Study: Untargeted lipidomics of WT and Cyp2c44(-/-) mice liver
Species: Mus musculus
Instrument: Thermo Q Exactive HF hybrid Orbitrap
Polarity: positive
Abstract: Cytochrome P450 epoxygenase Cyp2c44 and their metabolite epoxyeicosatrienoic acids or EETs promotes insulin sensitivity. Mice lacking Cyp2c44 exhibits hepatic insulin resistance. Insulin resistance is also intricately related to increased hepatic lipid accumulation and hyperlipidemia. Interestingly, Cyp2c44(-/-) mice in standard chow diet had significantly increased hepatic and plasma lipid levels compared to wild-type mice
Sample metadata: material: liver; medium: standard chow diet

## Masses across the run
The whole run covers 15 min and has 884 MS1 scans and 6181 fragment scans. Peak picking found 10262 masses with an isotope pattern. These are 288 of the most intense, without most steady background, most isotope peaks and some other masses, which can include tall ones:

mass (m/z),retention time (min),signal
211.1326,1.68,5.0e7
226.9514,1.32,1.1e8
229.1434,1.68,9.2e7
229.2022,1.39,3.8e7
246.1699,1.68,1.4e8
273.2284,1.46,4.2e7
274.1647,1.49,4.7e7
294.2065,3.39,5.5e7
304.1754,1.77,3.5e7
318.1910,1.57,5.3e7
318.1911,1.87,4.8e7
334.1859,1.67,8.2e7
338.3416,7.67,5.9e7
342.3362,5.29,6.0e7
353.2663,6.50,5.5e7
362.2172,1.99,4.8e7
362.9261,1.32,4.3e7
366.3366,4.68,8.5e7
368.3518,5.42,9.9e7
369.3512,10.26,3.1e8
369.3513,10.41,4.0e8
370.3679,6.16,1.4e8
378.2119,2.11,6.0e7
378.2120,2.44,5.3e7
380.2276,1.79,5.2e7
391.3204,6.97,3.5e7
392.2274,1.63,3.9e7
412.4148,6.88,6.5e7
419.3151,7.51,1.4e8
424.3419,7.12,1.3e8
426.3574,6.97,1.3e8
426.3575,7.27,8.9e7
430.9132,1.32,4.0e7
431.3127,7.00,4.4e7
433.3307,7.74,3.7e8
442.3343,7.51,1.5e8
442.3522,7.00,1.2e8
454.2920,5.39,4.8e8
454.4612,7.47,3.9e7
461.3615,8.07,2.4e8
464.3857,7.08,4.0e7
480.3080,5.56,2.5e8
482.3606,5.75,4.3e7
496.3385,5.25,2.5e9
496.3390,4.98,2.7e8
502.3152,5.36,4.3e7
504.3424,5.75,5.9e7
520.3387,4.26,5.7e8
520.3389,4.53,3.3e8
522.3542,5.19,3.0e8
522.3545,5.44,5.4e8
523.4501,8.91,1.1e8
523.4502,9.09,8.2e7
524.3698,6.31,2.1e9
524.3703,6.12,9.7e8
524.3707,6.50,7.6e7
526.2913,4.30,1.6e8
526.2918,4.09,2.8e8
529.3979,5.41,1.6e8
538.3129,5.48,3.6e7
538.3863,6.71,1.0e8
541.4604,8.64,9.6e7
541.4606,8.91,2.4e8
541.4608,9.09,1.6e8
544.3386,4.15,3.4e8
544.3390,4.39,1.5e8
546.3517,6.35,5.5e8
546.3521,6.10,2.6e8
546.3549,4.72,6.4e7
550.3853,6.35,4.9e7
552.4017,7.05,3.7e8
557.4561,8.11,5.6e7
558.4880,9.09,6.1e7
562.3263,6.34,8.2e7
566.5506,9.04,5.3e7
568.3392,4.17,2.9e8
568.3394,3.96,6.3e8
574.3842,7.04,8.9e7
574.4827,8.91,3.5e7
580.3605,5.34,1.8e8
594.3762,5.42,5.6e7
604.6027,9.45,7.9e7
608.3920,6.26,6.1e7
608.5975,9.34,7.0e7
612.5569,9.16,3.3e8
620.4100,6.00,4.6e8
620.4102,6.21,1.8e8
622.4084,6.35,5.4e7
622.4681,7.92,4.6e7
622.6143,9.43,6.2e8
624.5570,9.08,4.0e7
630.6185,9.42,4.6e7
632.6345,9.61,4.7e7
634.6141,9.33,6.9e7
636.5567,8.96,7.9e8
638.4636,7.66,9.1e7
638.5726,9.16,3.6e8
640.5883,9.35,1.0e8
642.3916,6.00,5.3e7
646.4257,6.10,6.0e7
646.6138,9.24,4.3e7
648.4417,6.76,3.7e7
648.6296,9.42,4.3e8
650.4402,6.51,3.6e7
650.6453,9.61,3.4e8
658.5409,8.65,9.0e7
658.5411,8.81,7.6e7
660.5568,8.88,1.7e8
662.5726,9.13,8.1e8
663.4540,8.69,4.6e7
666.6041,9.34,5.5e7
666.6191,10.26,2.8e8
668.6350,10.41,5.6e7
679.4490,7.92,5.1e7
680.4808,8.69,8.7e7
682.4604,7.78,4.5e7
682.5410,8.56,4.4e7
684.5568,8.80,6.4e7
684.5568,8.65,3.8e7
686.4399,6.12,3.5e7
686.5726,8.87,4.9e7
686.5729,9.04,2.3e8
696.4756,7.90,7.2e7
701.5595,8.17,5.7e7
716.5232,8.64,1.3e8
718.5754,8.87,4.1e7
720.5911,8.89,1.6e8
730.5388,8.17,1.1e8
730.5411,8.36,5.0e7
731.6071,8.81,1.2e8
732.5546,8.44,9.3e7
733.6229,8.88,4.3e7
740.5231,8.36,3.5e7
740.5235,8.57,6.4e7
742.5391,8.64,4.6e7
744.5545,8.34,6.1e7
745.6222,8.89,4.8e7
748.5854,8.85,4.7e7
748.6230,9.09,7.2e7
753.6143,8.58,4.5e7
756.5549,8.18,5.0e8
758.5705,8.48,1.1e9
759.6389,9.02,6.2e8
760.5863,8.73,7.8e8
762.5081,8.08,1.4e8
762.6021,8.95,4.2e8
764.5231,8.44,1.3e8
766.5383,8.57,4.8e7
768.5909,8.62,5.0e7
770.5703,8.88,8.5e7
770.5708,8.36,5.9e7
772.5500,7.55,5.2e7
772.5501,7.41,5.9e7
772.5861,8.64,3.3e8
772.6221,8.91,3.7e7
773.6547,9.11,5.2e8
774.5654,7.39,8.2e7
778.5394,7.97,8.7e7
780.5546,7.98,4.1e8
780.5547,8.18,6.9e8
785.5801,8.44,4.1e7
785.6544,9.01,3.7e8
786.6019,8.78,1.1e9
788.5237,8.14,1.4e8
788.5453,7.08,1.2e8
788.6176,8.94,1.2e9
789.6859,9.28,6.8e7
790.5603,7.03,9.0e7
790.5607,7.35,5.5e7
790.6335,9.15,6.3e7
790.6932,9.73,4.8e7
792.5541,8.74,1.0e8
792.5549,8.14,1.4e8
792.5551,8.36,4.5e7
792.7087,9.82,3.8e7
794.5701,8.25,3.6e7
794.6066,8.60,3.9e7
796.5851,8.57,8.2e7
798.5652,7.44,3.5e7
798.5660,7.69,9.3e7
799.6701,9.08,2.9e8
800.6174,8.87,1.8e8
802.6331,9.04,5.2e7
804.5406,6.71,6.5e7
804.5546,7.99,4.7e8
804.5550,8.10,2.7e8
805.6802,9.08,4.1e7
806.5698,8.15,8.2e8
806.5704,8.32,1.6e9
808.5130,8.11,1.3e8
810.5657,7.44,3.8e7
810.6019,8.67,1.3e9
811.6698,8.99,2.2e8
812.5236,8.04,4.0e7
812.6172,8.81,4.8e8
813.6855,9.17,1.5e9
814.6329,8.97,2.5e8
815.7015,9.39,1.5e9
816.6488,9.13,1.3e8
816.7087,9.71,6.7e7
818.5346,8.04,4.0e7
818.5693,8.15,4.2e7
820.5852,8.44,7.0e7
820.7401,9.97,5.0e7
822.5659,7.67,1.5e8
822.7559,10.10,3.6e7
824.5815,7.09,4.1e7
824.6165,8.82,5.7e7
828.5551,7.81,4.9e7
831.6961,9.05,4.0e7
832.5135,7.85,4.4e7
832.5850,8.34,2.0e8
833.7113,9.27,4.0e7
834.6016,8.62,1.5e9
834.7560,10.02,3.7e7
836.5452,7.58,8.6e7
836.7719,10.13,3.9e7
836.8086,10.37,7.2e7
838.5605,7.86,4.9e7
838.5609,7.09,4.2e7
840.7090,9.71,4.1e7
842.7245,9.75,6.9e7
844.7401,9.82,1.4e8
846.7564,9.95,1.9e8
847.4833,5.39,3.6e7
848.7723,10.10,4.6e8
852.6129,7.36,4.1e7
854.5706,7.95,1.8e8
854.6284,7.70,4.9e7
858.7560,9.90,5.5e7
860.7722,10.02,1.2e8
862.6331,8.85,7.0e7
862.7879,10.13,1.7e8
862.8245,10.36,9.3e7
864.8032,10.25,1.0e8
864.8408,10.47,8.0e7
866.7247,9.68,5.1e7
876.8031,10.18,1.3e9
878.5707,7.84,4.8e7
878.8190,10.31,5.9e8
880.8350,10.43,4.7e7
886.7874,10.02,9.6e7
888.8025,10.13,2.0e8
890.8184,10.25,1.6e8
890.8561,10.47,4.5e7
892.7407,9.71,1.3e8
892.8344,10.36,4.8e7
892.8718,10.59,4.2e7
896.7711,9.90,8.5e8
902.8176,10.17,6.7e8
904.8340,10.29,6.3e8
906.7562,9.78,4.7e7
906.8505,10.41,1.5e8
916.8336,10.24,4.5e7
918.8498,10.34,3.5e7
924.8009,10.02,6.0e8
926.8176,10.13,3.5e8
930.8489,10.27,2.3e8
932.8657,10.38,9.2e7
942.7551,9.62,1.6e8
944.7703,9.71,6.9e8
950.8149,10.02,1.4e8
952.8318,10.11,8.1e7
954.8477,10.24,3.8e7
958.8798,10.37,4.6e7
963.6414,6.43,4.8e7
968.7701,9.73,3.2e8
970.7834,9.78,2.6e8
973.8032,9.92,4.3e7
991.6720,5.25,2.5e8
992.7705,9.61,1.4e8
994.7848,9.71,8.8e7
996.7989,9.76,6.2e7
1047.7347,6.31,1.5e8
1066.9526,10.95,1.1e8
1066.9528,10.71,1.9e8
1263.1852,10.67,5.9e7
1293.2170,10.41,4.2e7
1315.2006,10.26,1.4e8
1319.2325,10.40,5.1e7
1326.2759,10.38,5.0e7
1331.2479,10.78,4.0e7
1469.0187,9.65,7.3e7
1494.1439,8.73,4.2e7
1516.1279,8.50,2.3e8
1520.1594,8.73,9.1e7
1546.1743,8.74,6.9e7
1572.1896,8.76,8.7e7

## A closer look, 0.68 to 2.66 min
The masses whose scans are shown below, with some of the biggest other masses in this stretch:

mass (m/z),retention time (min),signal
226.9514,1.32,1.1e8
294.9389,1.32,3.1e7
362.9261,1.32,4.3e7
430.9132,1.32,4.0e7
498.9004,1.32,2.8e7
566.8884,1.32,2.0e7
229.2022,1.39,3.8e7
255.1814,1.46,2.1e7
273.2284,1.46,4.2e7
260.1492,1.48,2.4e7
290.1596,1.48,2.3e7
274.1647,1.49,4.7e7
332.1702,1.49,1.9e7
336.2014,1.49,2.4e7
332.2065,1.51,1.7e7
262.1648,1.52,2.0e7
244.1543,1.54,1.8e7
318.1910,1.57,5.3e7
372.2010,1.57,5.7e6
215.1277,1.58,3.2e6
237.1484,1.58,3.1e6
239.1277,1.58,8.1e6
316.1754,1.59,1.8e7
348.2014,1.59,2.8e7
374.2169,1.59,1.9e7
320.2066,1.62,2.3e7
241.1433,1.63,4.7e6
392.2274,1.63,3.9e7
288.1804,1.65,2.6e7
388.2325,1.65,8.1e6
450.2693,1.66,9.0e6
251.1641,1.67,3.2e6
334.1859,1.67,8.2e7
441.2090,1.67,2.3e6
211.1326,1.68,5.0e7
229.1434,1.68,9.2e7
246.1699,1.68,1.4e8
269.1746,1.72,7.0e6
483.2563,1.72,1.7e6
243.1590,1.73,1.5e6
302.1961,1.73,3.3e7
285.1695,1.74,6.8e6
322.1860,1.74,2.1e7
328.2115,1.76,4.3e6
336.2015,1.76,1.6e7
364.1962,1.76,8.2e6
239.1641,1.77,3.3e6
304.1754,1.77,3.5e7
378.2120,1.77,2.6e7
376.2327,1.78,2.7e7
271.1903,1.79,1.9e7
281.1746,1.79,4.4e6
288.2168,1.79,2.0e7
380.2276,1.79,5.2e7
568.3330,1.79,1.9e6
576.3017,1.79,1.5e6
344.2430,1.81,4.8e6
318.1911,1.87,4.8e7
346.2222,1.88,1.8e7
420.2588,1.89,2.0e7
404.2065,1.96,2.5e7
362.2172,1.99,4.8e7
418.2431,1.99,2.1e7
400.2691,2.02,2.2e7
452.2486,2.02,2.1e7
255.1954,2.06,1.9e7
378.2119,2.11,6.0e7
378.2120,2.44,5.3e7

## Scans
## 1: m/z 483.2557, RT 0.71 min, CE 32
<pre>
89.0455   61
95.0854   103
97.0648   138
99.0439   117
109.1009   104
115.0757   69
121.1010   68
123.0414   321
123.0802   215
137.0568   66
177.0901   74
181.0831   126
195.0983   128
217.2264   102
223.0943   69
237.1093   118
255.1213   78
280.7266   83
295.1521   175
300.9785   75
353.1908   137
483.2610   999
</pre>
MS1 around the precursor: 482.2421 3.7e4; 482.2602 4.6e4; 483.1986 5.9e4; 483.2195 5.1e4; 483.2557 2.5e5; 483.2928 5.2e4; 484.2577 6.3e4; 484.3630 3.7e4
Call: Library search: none. No formula scored well. Small ions: 115.0757 C6H11O2+, 109.1009 C8H13+, 95.0854 C7H11+.

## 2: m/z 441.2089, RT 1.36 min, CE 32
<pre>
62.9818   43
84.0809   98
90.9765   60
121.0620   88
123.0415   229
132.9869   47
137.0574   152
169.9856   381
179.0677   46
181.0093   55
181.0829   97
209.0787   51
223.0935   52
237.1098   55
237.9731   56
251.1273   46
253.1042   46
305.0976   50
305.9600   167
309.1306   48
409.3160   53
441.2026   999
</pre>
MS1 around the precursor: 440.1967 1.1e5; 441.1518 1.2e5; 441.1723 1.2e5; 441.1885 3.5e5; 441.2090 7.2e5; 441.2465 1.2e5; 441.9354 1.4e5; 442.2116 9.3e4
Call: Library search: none. No formula scored well. Small ions: 84.0809 C5H10N+. The spectrum may be mixed.

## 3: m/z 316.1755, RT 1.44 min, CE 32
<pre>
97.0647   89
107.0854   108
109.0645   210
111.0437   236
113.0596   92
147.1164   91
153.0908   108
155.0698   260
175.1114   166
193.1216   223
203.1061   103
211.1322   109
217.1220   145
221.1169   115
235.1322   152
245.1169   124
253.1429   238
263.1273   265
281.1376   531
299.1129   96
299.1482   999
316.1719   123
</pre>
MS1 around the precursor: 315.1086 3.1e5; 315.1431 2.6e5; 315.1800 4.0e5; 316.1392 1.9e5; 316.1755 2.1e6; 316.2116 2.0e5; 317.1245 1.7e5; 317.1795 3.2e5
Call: Likely formula C15H22O6 ([M+NH4]+, ion C15H26NO6+).
Annotated peaks: m/z 97.0647 C6H9O+; m/z 107.0854 C8H11+; m/z 109.0645 C7H9O+; m/z 111.0437 C6H7O2+; m/z 113.0596 C6H9O2+; m/z 147.1164 C11H15+ (C4H11NO6 lost); m/z 153.0908 C9H13O2+ (C6H13NO4 lost); m/z 155.0698 C8H11O3+ (C7H15NO3 lost); m/z 175.1114 C12H15O+; m/z 193.1216 C12H17O2+ (C3H9NO4 lost); m/z 203.1061 C13H15O2+; m/z 211.1322 C12H19O3+ (C3H7NO3 lost); m/z 217.1220 C14H17O2+; m/z 221.1169 C13H17O3+; m/z 235.1322 C14H19O3+; m/z 245.1169 C15H17O3+; m/z 253.1429 C14H21O4+ (CH5NO2 lost); m/z 263.1273 C15H19O4+ (2 H2O + NH3 lost); m/z 281.1376 C15H21O5+ (H2O + NH3 lost); m/z 299.1482 C15H23O6+ (NH3 lost); m/z 316.1719 C15H26NO6+ precursor

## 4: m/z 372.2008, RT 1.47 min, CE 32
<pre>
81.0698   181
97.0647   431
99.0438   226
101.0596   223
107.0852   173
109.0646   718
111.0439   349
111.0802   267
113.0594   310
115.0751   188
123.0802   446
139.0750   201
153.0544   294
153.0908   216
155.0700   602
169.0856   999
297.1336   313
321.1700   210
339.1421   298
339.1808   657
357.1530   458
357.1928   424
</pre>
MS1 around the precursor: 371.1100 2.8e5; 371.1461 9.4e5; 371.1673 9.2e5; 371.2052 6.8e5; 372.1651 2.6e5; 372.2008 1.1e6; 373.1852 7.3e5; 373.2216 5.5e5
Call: Tentative composition C18H30NO7+.
Annotated peaks: m/z 81.0698 C6H9+; m/z 97.0647 C6H9O+; m/z 99.0438 C5H7O2+; m/z 101.0596 C5H9O2+; m/z 107.0852 C8H11+; m/z 109.0646 C7H9O+; m/z 111.0439 C6H7O2+; m/z 111.0802 C7H11O+; m/z 113.0594 C6H9O2+; m/z 115.0751 C6H11O2+; m/z 139.0750 C8H11O2+; m/z 153.0544 C8H9O3+; m/z 153.0908 C9H13O2+; m/z 155.0700 C8H11O3+; m/z 169.0856 C9H13O3+; m/z 297.1336 C15H21O6+ (C3H9NO lost)

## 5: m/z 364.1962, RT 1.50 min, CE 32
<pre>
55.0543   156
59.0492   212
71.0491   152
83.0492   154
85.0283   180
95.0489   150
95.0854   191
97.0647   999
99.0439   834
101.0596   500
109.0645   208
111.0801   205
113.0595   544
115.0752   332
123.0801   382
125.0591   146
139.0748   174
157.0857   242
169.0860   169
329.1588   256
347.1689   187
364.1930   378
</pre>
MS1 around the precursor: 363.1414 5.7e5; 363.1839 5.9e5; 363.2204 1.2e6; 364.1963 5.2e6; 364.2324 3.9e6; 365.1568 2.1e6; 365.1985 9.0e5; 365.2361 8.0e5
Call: Tentative composition C16H30NO8+.
Annotated peaks: m/z 55.0543 C4H7+; m/z 59.0492 C3H7O+; m/z 71.0491 C4H7O+; m/z 83.0492 C5H7O+; m/z 85.0283 C4H5O2+; m/z 95.0489 C6H7O+; m/z 95.0854 C7H11+; m/z 97.0647 C6H9O+; m/z 99.0439 C5H7O2+; m/z 101.0596 C5H9O2+; m/z 109.0645 C7H9O+; m/z 111.0801 C7H11O+; m/z 113.0595 C6H9O2+; m/z 115.0752 C6H11O2+; m/z 125.0591 C7H9O2+; m/z 139.0748 C8H11O2+; m/z 157.0857 C8H13O3+; m/z 169.0860 C9H13O3+ (C7H17NO5 lost); m/z 329.1588 C16H25O7+ (H2O + NH3 lost); m/z 347.1689 C16H27O8+ (NH3 lost); m/z 364.1930 C16H30NO8+ precursor

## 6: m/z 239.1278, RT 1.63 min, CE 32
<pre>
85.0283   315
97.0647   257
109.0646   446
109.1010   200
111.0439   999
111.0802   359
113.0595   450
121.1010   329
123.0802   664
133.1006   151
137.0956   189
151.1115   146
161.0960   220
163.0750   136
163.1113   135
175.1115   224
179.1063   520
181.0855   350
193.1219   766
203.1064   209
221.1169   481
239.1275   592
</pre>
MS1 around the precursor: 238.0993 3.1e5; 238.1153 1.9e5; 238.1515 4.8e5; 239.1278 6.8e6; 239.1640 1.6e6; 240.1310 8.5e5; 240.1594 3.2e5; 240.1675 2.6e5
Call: The ion is C13H19O4+.
Annotated peaks: m/z 85.0283 C4H5O2+ (C9H14O2 lost); m/z 97.0647 C6H9O+ (C7H10O3 lost); m/z 109.0646 C7H9O+ (C6H10O3 lost); m/z 109.1010 C8H13+ (C5H6O4 lost); m/z 111.0439 C6H7O2+ (C7H12O2 lost); m/z 111.0802 C7H11O+ (C6H8O3 lost); m/z 113.0595 C6H9O2+ (C7H10O2 lost); m/z 133.1006 C10H13+ (C3H6O4 lost); m/z 137.0956 C9H13O+ (C4H6O3 lost); m/z 151.1115 C10H15O+ (C3H4O3 lost); m/z 161.0960 C11H13O+ (C2H6O3 lost); m/z 163.0750 C10H11O2+ (C3H8O2 lost); m/z 163.1113 C11H15O+ (C2H4O3 lost); m/z 175.1115 C12H15O+ (CH2O2 + H2O lost); m/z 179.1063 C11H15O2+ (C2H4O2 lost); m/z 181.0855 C10H13O3+ (C3H6O lost); m/z 193.1219 C12H17O2+ (CH2O2 lost); m/z 203.1064 C13H15O2+ (2 H2O lost); m/z 221.1169 C13H17O3+ (H2O lost); m/z 239.1275 C13H19O4+ precursor

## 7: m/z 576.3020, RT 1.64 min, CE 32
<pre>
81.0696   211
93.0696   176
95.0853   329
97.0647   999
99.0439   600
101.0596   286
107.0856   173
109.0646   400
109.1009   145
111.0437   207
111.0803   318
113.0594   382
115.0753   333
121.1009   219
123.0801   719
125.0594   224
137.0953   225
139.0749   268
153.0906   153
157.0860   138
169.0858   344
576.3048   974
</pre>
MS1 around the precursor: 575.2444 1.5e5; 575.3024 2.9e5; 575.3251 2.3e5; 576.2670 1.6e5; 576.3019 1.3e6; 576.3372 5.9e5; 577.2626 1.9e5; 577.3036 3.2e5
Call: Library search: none. No formula scored well. Small ions: 157.0860 C8H13O3+, 109.1009 C8H13+, 107.0856 C8H11+, 95.0853 C7H11+, 93.0696 C7H9+, 81.0696 C6H9+.

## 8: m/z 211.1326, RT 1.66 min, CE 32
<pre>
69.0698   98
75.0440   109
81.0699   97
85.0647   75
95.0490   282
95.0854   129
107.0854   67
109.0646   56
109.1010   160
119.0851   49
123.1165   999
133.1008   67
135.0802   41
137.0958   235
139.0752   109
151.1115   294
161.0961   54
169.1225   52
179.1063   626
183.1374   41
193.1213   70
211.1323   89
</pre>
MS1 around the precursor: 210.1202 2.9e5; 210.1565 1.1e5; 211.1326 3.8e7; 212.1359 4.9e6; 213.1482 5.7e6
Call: The ion is C12H19O3+.
Annotated peaks: m/z 69.0698 C5H9+ (C7H10O3 lost); m/z 75.0440 C3H7O2+ (C9H12O lost); m/z 81.0699 C6H9+ (C6H10O3 lost); m/z 85.0647 C5H9O+ (C7H10O2 lost); m/z 95.0490 C6H7O+ (C6H12O2 lost); m/z 95.0854 C7H11+ (C5H8O3 lost); m/z 107.0854 C8H11+ (C4H8O3 lost); m/z 109.0646 C7H9O+ (C5H10O2 lost); m/z 109.1010 C8H13+ (C4H6O3 lost); m/z 119.0851 C9H11+ (C3H8O3 lost); m/z 133.1008 C10H13+ (C2H6O3 lost); m/z 135.0802 C9H11O+ (C3H8O2 lost); m/z 137.0958 C9H13O+ (C3H6O2 lost); m/z 139.0752 C8H11O2+ (C4H8O lost); m/z 151.1115 C10H15O+ (C2H4O2 lost); m/z 161.0961 C11H13O+; m/z 169.1225 C10H17O2+ (C2H2O lost); m/z 179.1063 C11H15O2+ (CH4O lost); m/z 183.1374 C11H19O2+ (CO lost); m/z 193.1213 C12H17O2+ (H2O lost); m/z 211.1323 C12H19O3+ precursor

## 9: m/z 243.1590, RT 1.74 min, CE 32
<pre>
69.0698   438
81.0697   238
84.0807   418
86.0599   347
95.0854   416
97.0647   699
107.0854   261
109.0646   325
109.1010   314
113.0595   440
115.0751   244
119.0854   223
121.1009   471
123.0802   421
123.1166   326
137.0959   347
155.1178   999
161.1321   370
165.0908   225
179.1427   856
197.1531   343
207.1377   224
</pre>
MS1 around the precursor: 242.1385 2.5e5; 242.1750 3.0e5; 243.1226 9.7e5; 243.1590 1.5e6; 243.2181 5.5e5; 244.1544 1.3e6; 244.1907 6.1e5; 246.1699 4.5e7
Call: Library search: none. No formula scored well. Precursor loses CH2O2 to 197.1531, CH2O2 + H2O to 179.1427. Small ions: 109.1010 C8H13+, 107.0854 C8H11+, 95.0854 C7H11+, 84.0807 C5H10N+, 81.0697 C6H9+, 69.0698 C5H9+. The spectrum may be mixed.

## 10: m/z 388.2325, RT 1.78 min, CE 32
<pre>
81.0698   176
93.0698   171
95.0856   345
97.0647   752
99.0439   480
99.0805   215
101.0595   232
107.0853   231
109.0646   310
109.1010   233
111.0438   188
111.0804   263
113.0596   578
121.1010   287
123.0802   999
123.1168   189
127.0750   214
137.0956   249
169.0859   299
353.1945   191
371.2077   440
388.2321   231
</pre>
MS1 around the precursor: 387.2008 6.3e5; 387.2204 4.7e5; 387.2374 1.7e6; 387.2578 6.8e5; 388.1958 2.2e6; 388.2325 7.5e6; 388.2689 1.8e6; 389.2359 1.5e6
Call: Tentative composition C19H34NO7+.
Annotated peaks: m/z 81.0698 C6H9+; m/z 93.0698 C7H9+; m/z 95.0856 C7H11+; m/z 97.0647 C6H9O+; m/z 99.0439 C5H7O2+; m/z 99.0805 C6H11O+; m/z 101.0595 C5H9O2+; m/z 107.0853 C8H11+; m/z 109.0646 C7H9O+; m/z 109.1010 C8H13+; m/z 111.0438 C6H7O2+; m/z 111.0804 C7H11O+; m/z 113.0596 C6H9O2+; m/z 127.0750 C7H11O2+; m/z 137.0956 C9H13O+; m/z 169.0859 C9H13O3+; m/z 353.1945 C19H29O6+ (H2O + NH3 lost); m/z 371.2077 C19H31O7+ (NH3 lost); m/z 388.2321 C19H34NO7+ precursor

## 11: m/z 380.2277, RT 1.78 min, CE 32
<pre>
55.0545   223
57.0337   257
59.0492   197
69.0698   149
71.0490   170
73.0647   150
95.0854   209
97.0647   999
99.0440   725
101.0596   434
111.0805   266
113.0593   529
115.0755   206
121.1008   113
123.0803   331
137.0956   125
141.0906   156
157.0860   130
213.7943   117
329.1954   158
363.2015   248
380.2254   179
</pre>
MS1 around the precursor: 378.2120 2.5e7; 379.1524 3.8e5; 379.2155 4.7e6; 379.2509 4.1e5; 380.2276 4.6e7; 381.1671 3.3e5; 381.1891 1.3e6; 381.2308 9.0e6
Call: Likely formula C17H30O8 ([M+NH4]+, ion C17H34NO8+).
Annotated peaks: m/z 55.0545 C4H7+; m/z 57.0337 C3H5O+; m/z 59.0492 C3H7O+; m/z 69.0698 C5H9+; m/z 71.0490 C4H7O+; m/z 73.0647 C4H9O+; m/z 95.0854 C7H11+; m/z 97.0647 C6H9O+; m/z 99.0440 C5H7O2+; m/z 101.0596 C5H9O2+; m/z 111.0805 C7H11O+; m/z 113.0593 C6H9O2+; m/z 115.0755 C6H11O2+; m/z 137.0956 C9H13O+; m/z 141.0906 C8H13O2+; m/z 157.0860 C8H13O3+; m/z 363.2015 C17H31O8+ (NH3 lost); m/z 380.2254 C17H34NO8+ precursor

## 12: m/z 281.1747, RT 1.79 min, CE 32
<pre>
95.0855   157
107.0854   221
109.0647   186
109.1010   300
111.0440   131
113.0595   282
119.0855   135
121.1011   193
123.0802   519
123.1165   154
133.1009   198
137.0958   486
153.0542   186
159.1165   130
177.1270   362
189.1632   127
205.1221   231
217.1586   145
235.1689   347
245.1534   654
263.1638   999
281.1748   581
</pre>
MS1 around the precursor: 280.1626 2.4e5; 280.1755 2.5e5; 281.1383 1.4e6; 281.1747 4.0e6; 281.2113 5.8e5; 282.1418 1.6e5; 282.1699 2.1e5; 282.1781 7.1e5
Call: The ion is C16H25O4+.
Annotated peaks: m/z 95.0855 C7H11+ (C9H14O4 lost); m/z 107.0854 C8H11+ (C8H14O4 lost); m/z 109.0647 C7H9O+ (C9H16O3 lost); m/z 109.1010 C8H13+ (C8H12O4 lost); m/z 111.0440 C6H7O2+ (C10H18O2 lost); m/z 113.0595 C6H9O2+ (C10H16O2 lost); m/z 119.0855 C9H11+ (C7H14O4 lost); m/z 133.1009 C10H13+ (C6H12O4 lost); m/z 137.0958 C9H13O+ (C7H12O3 lost); m/z 153.0542 C8H9O3+ (C8H16O lost); m/z 159.1165 C12H15+ (C4H10O4 lost); m/z 177.1270 C12H17O+ (C4H8O3 lost); m/z 189.1632 C14H21+ (C2H4O4 lost); m/z 205.1221 C13H17O2+ (C3H8O2 lost); m/z 217.1586 C15H21O+ (CH2O2 + H2O lost); m/z 235.1689 C15H23O2+ (CH2O2 lost); m/z 245.1534 C16H21O2+ (2 H2O lost); m/z 263.1638 C16H23O3+ (H2O lost); m/z 281.1748 C16H25O4+ precursor

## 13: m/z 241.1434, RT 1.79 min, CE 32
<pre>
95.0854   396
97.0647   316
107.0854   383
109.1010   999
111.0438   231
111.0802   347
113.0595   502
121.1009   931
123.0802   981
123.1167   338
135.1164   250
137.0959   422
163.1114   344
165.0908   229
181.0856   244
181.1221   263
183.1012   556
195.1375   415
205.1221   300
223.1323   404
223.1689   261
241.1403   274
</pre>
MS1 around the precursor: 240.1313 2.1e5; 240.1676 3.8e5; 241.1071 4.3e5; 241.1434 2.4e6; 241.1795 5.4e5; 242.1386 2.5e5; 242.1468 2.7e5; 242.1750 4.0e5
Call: The ion is C13H21O4+.
Annotated peaks: m/z 95.0854 C7H11+ (C6H10O4 lost); m/z 97.0647 C6H9O+ (C7H12O3 lost); m/z 107.0854 C8H11+ (C5H10O4 lost); m/z 109.1010 C8H13+ (C5H8O4 lost); m/z 111.0438 C6H7O2+ (C7H14O2 lost); m/z 111.0802 C7H11O+ (C6H10O3 lost); m/z 113.0595 C6H9O2+ (C7H12O2 lost); m/z 135.1164 C10H15+ (C3H6O4 lost); m/z 137.0959 C9H13O+ (C4H8O3 lost); m/z 163.1114 C11H15O+ (C2H6O3 lost); m/z 165.0908 C10H13O2+ (C3H8O2 lost); m/z 181.0856 C10H13O3+ (C3H8O lost); m/z 181.1221 C11H17O2+ (C2H4O2 lost); m/z 183.1012 C10H15O3+ (C3H6O lost); m/z 195.1375 C12H19O2+ (CH2O2 lost); m/z 205.1221 C13H17O2+ (2 H2O lost); m/z 223.1323 C13H19O3+ (H2O lost); m/z 241.1403 C13H21O4+ precursor

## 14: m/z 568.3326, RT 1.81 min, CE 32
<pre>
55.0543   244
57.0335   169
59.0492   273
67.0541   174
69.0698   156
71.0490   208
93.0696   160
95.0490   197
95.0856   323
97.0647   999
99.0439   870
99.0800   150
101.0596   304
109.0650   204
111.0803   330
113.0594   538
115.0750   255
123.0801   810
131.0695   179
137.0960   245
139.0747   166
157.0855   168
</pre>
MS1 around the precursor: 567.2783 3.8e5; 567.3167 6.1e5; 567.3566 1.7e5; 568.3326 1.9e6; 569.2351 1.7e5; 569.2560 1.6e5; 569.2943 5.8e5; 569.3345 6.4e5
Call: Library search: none. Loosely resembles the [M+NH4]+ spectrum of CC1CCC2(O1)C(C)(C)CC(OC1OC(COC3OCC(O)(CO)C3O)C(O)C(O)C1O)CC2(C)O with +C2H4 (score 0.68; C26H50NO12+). Tentative formulas, best first: C26H50NO12+ 0.52. If C26H50NO12+: assigned ions: 157.0855 C8H13O3+, 139.0747 C8H11O2+, 137.0960 C9H13O+, 131.0695 C6H11O3+, 115.0750 C6H11O2+, 113.0594 C6H9O2+, 111.0803 C7H11O+, 109.0650 C7H9O+, 101.0596 C5H9O2+, 99.0800 C6H11O+, 99.0439 C5H7O2+, 97.0647 C6H9O+, 95.0856 C7H11+, 95.0490 C6H7O+, 93.0696 C7H9+, 71.0490 C4H7O+, 69.0698 C5H9+, 67.0541 C5H7+, 59.0492 C3H7O+, 57.0335 C3H5O+, 55.0543 C4H7+.

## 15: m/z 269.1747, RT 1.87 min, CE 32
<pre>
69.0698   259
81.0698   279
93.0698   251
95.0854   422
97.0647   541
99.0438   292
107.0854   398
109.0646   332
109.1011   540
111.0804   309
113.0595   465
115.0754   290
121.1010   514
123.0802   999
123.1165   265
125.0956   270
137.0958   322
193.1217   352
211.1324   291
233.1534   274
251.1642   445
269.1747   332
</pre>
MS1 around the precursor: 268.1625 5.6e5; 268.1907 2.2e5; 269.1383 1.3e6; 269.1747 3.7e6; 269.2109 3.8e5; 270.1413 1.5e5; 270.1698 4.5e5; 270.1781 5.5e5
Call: The ion is C15H25O4+.
Annotated peaks: m/z 69.0698 C5H9+; m/z 81.0698 C6H9+ (C9H16O4 lost); m/z 93.0698 C7H9+ (C8H16O4 lost); m/z 95.0854 C7H11+ (C8H14O4 lost); m/z 97.0647 C6H9O+ (C9H16O3 lost); m/z 99.0438 C5H7O2+ (C10H18O2 lost); m/z 107.0854 C8H11+ (C7H14O4 lost); m/z 109.0646 C7H9O+ (C8H16O3 lost); m/z 109.1011 C8H13+ (C7H12O4 lost); m/z 111.0804 C7H11O+ (C8H14O3 lost); m/z 113.0595 C6H9O2+ (C9H16O2 lost); m/z 115.0754 C6H11O2+ (C9H14O2 lost); m/z 125.0956 C8H13O+ (C7H12O3 lost); m/z 137.0958 C9H13O+ (C6H12O3 lost); m/z 193.1217 C12H17O2+ (C3H8O2 lost); m/z 211.1324 C12H19O3+ (C3H6O lost); m/z 233.1534 C15H21O2+ (2 H2O lost); m/z 251.1642 C15H23O3+ (H2O lost); m/z 269.1747 C15H25O4+ precursor

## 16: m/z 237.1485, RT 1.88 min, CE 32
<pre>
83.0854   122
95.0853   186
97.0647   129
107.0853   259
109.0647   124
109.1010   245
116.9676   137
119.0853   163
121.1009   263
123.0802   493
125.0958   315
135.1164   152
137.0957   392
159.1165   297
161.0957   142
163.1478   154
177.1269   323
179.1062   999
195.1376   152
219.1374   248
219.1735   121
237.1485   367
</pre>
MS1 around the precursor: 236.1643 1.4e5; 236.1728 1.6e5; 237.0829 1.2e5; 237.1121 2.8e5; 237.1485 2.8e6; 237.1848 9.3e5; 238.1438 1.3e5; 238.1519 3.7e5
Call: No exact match. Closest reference: Eremofortin B, C=C(C)C1CC2(C)C(=CC1=O)C1OC1C(O)C2C ([M+H]+ 249.1485), shifted by -12.0000 (-C). Likely C14H20O3, observed as [M+H]+. The formula is firmer than the structure.
Annotated peaks: m/z 83.0854 C6H11+ (C8H10O3 lost); m/z 95.0853 C7H11+ (C7H10O3 lost); m/z 97.0647 C6H9O+ (C8H12O2 lost); m/z 107.0853 C8H11+ (C6H10O3 lost); m/z 109.0647 C7H9O+ (C7H12O2 lost); m/z 109.1010 C8H13+ (C6H8O3 lost); m/z 119.0853 C9H11+ (C5H10O3 lost); m/z 125.0958 C8H13O+ (C6H8O2 lost); m/z 135.1164 C10H15+ (C4H6O3 lost); m/z 137.0957 C9H13O+ (C5H8O2 lost); m/z 159.1165 C12H15+ (C2H6O3 lost); m/z 161.0957 C11H13O+ (C3H8O2 lost); m/z 163.1478 C12H19+ (C2H2O3 lost); m/z 177.1269 C12H17O+ (C2H4O2 lost); m/z 179.1062 C11H15O2+ (C3H6O lost); m/z 219.1374 C14H19O2+ (H2O lost); m/z 237.1485 C14H21O3+ precursor

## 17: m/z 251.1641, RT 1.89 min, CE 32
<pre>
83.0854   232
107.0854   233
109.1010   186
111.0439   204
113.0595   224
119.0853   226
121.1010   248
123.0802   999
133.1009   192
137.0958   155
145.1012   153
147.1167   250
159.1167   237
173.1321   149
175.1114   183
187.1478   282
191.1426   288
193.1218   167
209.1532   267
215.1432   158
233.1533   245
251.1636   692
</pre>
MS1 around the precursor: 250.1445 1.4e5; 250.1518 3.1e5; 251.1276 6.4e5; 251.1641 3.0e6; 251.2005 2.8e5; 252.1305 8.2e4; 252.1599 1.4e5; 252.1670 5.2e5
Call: The ion is C15H23O3+.
Annotated peaks: m/z 83.0854 C6H11+ (C9H12O3 lost); m/z 107.0854 C8H11+ (C7H12O3 lost); m/z 109.1010 C8H13+ (C7H10O3 lost); m/z 111.0439 C6H7O2+ (C9H16O lost); m/z 113.0595 C6H9O2+ (C9H14O lost); m/z 119.0853 C9H11+ (C6H12O3 lost); m/z 133.1009 C10H13+ (C5H10O3 lost); m/z 137.0958 C9H13O+ (C6H10O2 lost); m/z 145.1012 C11H13+ (C4H10O3 lost); m/z 147.1167 C11H15+ (C4H8O3 lost); m/z 159.1167 C12H15+ (C3H8O3 lost); m/z 173.1321 C13H17+ (C2H6O3 lost); m/z 175.1114 C12H15O+ (C3H8O2 lost); m/z 187.1478 C14H19+ (CH2O2 + H2O lost); m/z 191.1426 C13H19O+ (C2H4O2 lost); m/z 193.1218 C12H17O2+ (C3H6O lost); m/z 209.1532 C13H21O2+ (C2H2O lost); m/z 215.1432 C15H19O+ (2 H2O lost); m/z 233.1533 C15H21O2+ (H2O lost); m/z 251.1636 C15H23O3+ precursor

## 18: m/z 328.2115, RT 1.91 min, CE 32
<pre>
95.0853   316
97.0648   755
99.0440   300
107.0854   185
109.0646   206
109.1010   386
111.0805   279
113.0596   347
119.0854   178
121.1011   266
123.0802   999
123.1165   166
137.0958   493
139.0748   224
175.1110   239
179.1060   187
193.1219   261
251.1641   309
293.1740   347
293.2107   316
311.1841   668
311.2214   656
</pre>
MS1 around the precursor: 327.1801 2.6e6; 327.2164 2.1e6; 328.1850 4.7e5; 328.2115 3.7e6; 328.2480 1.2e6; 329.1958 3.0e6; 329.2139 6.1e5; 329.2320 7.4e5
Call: Likely formula C17H26O5 ([M+NH4]+, ion C17H30NO5+).
Annotated peaks: m/z 95.0853 C7H11+; m/z 97.0648 C6H9O+; m/z 99.0440 C5H7O2+; m/z 107.0854 C8H11+; m/z 109.0646 C7H9O+; m/z 109.1010 C8H13+; m/z 111.0805 C7H11O+; m/z 113.0596 C6H9O2+; m/z 119.0854 C9H11+; m/z 137.0958 C9H13O+ (C8H17NO4 lost); m/z 139.0748 C8H11O2+ (C9H19NO3 lost); m/z 175.1110 C12H15O+; m/z 179.1060 C11H15O2+ (C6H15NO3 lost); m/z 193.1219 C12H17O2+ (C5H13NO3 lost); m/z 251.1641 C15H23O3+ (C2H7NO2 lost); m/z 293.1740 C17H25O4+ (H2O + NH3 lost); m/z 311.1841 C17H27O5+ (NH3 lost)

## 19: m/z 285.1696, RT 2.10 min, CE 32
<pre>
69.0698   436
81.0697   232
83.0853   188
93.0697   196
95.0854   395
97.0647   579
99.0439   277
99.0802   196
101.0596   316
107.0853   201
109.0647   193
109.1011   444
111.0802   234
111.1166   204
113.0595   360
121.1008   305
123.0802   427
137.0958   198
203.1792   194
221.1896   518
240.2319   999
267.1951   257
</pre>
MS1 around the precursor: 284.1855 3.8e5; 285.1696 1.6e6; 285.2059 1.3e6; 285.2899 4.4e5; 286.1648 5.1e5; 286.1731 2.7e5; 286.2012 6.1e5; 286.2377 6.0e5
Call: The ion is C15H25O5+. The spectrum may be mixed.
Annotated peaks: m/z 69.0698 C5H9+; m/z 81.0697 C6H9+; m/z 83.0853 C6H11+; m/z 93.0697 C7H9+ (C8H16O5 lost); m/z 95.0854 C7H11+ (C8H14O5 lost); m/z 97.0647 C6H9O+ (C9H16O4 lost); m/z 99.0439 C5H7O2+ (C10H18O3 lost); m/z 99.0802 C6H11O+ (C9H14O4 lost); m/z 101.0596 C5H9O2+ (C10H16O3 lost); m/z 107.0853 C8H11+ (C7H14O5 lost); m/z 109.0647 C7H9O+ (C8H16O4 lost); m/z 109.1011 C8H13+ (C7H12O5 lost); m/z 111.0802 C7H11O+ (C8H14O4 lost); m/z 111.1166 C8H15+ (C7H10O5 lost); m/z 113.0595 C6H9O2+ (C9H16O3 lost); m/z 137.0958 C9H13O+ (C6H12O4 lost)

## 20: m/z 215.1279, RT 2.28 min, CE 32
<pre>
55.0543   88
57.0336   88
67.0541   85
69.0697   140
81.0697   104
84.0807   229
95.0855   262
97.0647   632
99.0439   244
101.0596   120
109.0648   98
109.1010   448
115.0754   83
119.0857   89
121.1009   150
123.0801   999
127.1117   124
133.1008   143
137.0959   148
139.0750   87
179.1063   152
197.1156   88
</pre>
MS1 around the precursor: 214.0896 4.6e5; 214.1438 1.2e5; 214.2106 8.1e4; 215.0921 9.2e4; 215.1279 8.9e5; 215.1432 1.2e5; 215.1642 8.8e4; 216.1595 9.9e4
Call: Precursor ion composition C11H19O4+; no structure assigned.
Annotated peaks: m/z 55.0543 C4H7+ (C7H12O4 lost); m/z 57.0336 C3H5O+ (C8H14O3 lost); m/z 67.0541 C5H7+ (C6H12O4 lost); m/z 69.0697 C5H9+ (C6H10O4 lost); m/z 81.0697 C6H9+ (C5H10O4 lost); m/z 95.0855 C7H11+ (C4H8O4 lost); m/z 97.0647 C6H9O+ (C5H10O3 lost); m/z 99.0439 C5H7O2+ (C6H12O2 lost); m/z 101.0596 C5H9O2+ (C6H10O2 lost); m/z 109.0648 C7H9O+ (C4H10O3 lost); m/z 109.1010 C8H13+ (C3H6O4 lost); m/z 115.0754 C6H11O2+ (C5H8O2 lost); m/z 119.0857 C9H11+; m/z 127.1117 C8H15O+ (C3H4O3 lost); m/z 133.1008 C10H13+; m/z 137.0959 C9H13O+ (C2H6O3 lost); m/z 139.0750 C8H11O2+ (C3H8O2 lost); m/z 179.1063 C11H15O2+ (2 H2O lost)

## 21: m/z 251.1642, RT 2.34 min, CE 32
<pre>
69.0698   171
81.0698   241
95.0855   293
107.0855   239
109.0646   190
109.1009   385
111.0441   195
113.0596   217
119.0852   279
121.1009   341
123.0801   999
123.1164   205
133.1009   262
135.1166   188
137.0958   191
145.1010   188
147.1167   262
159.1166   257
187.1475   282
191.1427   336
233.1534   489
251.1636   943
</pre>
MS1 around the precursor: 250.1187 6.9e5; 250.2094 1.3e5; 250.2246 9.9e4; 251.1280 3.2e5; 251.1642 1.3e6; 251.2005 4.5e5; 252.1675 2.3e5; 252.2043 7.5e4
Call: Likely formula C15H22O3 ([M+H]+, ion C15H23O3+).
Annotated peaks: m/z 69.0698 C5H9+ (C10H14O3 lost); m/z 81.0698 C6H9+ (C9H14O3 lost); m/z 95.0855 C7H11+ (C8H12O3 lost); m/z 107.0855 C8H11+ (C7H12O3 lost); m/z 109.0646 C7H9O+ (C8H14O2 lost); m/z 109.1009 C8H13+ (C7H10O3 lost); m/z 111.0441 C6H7O2+ (C9H16O lost); m/z 113.0596 C6H9O2+ (C9H14O lost); m/z 119.0852 C9H11+ (C6H12O3 lost); m/z 133.1009 C10H13+ (C5H10O3 lost); m/z 135.1166 C10H15+ (C5H8O3 lost); m/z 137.0958 C9H13O+ (C6H10O2 lost); m/z 145.1010 C11H13+ (C4H10O3 lost); m/z 147.1167 C11H15+ (C4H8O3 lost); m/z 159.1166 C12H15+ (C3H8O3 lost); m/z 187.1475 C14H19+ (CH2O2 + H2O lost); m/z 191.1427 C13H19O+ (C2H4O2 lost); m/z 233.1534 C15H21O2+ (H2O lost); m/z 251.1636 C15H23O3+ precursor

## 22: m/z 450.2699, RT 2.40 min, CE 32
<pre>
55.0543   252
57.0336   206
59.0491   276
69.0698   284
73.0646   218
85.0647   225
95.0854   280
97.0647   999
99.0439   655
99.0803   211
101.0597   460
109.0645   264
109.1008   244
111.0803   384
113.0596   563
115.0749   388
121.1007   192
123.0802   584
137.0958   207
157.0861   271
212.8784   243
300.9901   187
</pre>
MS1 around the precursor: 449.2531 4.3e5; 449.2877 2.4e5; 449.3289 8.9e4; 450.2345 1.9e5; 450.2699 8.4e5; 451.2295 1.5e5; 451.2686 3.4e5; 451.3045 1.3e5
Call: Likely formula C21H36O9 ([M+NH4]+, ion C21H40NO9+).
Annotated peaks: m/z 55.0543 C4H7+; m/z 57.0336 C3H5O+; m/z 59.0491 C3H7O+; m/z 69.0698 C5H9+; m/z 73.0646 C4H9O+; m/z 85.0647 C5H9O+; m/z 95.0854 C7H11+; m/z 97.0647 C6H9O+; m/z 99.0439 C5H7O2+; m/z 99.0803 C6H11O+; m/z 101.0597 C5H9O2+; m/z 109.0645 C7H9O+; m/z 109.1008 C8H13+; m/z 111.0803 C7H11O+; m/z 113.0596 C6H9O2+; m/z 115.0749 C6H11O2+; m/z 137.0958 C9H13O+; m/z 157.0861 C8H13O3+

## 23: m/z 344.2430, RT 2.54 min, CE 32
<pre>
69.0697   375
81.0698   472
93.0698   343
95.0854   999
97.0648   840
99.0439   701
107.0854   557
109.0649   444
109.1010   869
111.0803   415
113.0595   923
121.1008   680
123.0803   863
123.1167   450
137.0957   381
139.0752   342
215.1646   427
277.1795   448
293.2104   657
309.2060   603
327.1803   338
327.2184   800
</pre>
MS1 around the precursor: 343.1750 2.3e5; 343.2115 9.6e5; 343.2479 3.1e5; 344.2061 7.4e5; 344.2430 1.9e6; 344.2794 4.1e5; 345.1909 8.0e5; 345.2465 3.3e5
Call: The ion is C18H34NO5+.
Annotated peaks: m/z 69.0697 C5H9+; m/z 81.0698 C6H9+; m/z 93.0698 C7H9+; m/z 95.0854 C7H11+; m/z 97.0648 C6H9O+; m/z 99.0439 C5H7O2+; m/z 107.0854 C8H11+; m/z 109.0649 C7H9O+; m/z 109.1010 C8H13+; m/z 111.0803 C7H11O+; m/z 113.0595 C6H9O2+; m/z 137.0957 C9H13O+; m/z 139.0752 C8H11O2+; m/z 215.1646 C12H23O3+ (C6H11NO2 lost); m/z 277.1795 C17H25O3+; m/z 309.2060 C18H29O4+ (H2O + NH3 lost)

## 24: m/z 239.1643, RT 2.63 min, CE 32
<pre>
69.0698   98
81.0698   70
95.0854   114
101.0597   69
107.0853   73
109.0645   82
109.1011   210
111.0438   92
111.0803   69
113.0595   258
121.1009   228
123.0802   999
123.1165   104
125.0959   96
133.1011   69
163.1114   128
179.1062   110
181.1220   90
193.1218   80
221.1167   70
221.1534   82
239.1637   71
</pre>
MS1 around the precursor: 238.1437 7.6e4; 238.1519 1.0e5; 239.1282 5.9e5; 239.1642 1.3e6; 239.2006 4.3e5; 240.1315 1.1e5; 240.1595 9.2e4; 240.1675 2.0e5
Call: The ion is C14H23O3+.
Annotated peaks: m/z 69.0698 C5H9+ (C9H14O3 lost); m/z 81.0698 C6H9+ (C8H14O3 lost); m/z 95.0854 C7H11+ (C7H12O3 lost); m/z 101.0597 C5H9O2+ (C9H14O lost); m/z 107.0853 C8H11+ (C6H12O3 lost); m/z 109.0645 C7H9O+ (C7H14O2 lost); m/z 109.1011 C8H13+ (C6H10O3 lost); m/z 111.0438 C6H7O2+ (C8H16O lost); m/z 111.0803 C7H11O+ (C7H12O2 lost); m/z 113.0595 C6H9O2+ (C8H14O lost); m/z 125.0959 C8H13O+ (C6H10O2 lost); m/z 133.1011 C10H13+ (C4H10O3 lost); m/z 163.1114 C11H15O+ (C3H8O2 lost); m/z 179.1062 C11H15O2+ (C3H8O lost); m/z 181.1220 C11H17O2+ (C3H6O lost); m/z 193.1218 C12H17O2+ (C2H6O lost); m/z 221.1534 C14H21O2+ (H2O lost); m/z 239.1637 C14H23O3+ precursor

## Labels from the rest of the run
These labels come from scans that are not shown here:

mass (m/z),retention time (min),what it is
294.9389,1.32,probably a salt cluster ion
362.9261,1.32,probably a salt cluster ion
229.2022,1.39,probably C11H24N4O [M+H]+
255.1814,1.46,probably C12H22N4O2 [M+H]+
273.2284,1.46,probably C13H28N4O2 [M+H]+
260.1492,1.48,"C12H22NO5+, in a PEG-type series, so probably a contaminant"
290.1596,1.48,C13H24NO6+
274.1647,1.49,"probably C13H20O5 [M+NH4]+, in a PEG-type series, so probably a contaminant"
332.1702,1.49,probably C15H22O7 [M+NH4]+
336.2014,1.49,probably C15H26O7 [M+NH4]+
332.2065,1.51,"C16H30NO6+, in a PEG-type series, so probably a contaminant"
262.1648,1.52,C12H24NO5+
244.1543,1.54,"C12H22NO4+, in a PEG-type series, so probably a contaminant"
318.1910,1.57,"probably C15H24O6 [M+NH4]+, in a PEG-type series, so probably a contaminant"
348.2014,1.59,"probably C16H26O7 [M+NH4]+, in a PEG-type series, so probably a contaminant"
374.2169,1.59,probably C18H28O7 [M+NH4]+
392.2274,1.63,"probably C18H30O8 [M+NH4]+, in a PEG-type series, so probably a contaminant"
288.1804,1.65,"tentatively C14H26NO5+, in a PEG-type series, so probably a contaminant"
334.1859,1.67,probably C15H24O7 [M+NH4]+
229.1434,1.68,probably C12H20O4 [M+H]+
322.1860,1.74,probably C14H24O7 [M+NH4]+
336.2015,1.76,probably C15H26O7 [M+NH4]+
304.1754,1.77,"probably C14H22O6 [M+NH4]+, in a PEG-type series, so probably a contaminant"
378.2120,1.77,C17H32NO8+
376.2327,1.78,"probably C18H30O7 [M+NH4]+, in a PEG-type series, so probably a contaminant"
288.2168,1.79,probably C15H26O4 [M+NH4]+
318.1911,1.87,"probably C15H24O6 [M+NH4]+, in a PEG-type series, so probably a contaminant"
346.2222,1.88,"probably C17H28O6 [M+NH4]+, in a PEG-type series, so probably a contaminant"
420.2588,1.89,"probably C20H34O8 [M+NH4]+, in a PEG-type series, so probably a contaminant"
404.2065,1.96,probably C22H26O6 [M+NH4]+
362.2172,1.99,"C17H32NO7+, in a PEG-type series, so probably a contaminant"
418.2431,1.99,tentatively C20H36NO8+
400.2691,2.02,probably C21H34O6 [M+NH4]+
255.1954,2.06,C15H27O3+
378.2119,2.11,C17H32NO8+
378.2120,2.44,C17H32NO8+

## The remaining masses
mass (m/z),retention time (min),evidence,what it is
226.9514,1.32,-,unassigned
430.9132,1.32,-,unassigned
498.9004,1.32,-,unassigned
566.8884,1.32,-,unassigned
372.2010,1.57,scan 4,tentatively C18H30NO7+
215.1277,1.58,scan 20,C11H19O4+
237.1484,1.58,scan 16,probably C14H20O3 [M+H]+
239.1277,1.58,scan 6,C13H19O4+
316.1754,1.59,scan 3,"probably C15H22O6 [M+NH4]+, in a PEG-type series, so probably a contaminant"
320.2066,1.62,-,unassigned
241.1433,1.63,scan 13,C13H21O4+
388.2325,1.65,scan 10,"tentatively C19H34NO7+, in a PEG-type series, so probably a contaminant"
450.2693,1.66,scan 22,"probably C21H36O9 [M+NH4]+, in a PEG-type series, so probably a contaminant"
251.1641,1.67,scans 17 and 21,probably C15H22O3 [M+H]+
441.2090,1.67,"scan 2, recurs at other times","unassigned (perhaps background, or a peak's tail)"
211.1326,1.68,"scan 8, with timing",probably [M+H-H2O]+ of the molecule that gives 229.1434 (C12H20O4)
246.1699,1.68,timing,probably [M+NH4]+ of the molecule that gives 229.1434 (C12H20O4)
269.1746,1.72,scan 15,C15H25O4+
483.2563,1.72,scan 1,unassigned
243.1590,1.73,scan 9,unassigned
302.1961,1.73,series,"likely an ethoxylated polymer, in a series with steps of C2H4O"
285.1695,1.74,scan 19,C15H25O5+ (the spectrum may be mixed)
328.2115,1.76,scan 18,probably C17H26O5 [M+NH4]+
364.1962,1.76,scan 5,"tentatively C16H30NO8+, in a PEG-type series, so probably a contaminant"
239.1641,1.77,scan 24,C14H23O3+
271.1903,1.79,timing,probably [M+H]+ of the molecule that gives 288.2168 (C15H26O4)
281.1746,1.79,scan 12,C16H25O4+
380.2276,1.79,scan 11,probably C17H30O8 [M+NH4]+
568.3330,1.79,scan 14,unassigned
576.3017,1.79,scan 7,unassigned
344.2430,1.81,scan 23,C18H34NO5+
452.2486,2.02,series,"likely an ethoxylated polymer, in a series with steps of C2H4O"

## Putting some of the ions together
- At 1.68 min, 3 masses probably come from one molecule, C12H20O4: 229.1434 [M+H]+, 246.1699 [M+NH4]+ and 211.1326 [M+H-H2O]+.
- At 1.79 min, 2 masses probably come from one molecule, C15H26O4: 288.2168 [M+NH4]+ and 271.1903 [M+H]+.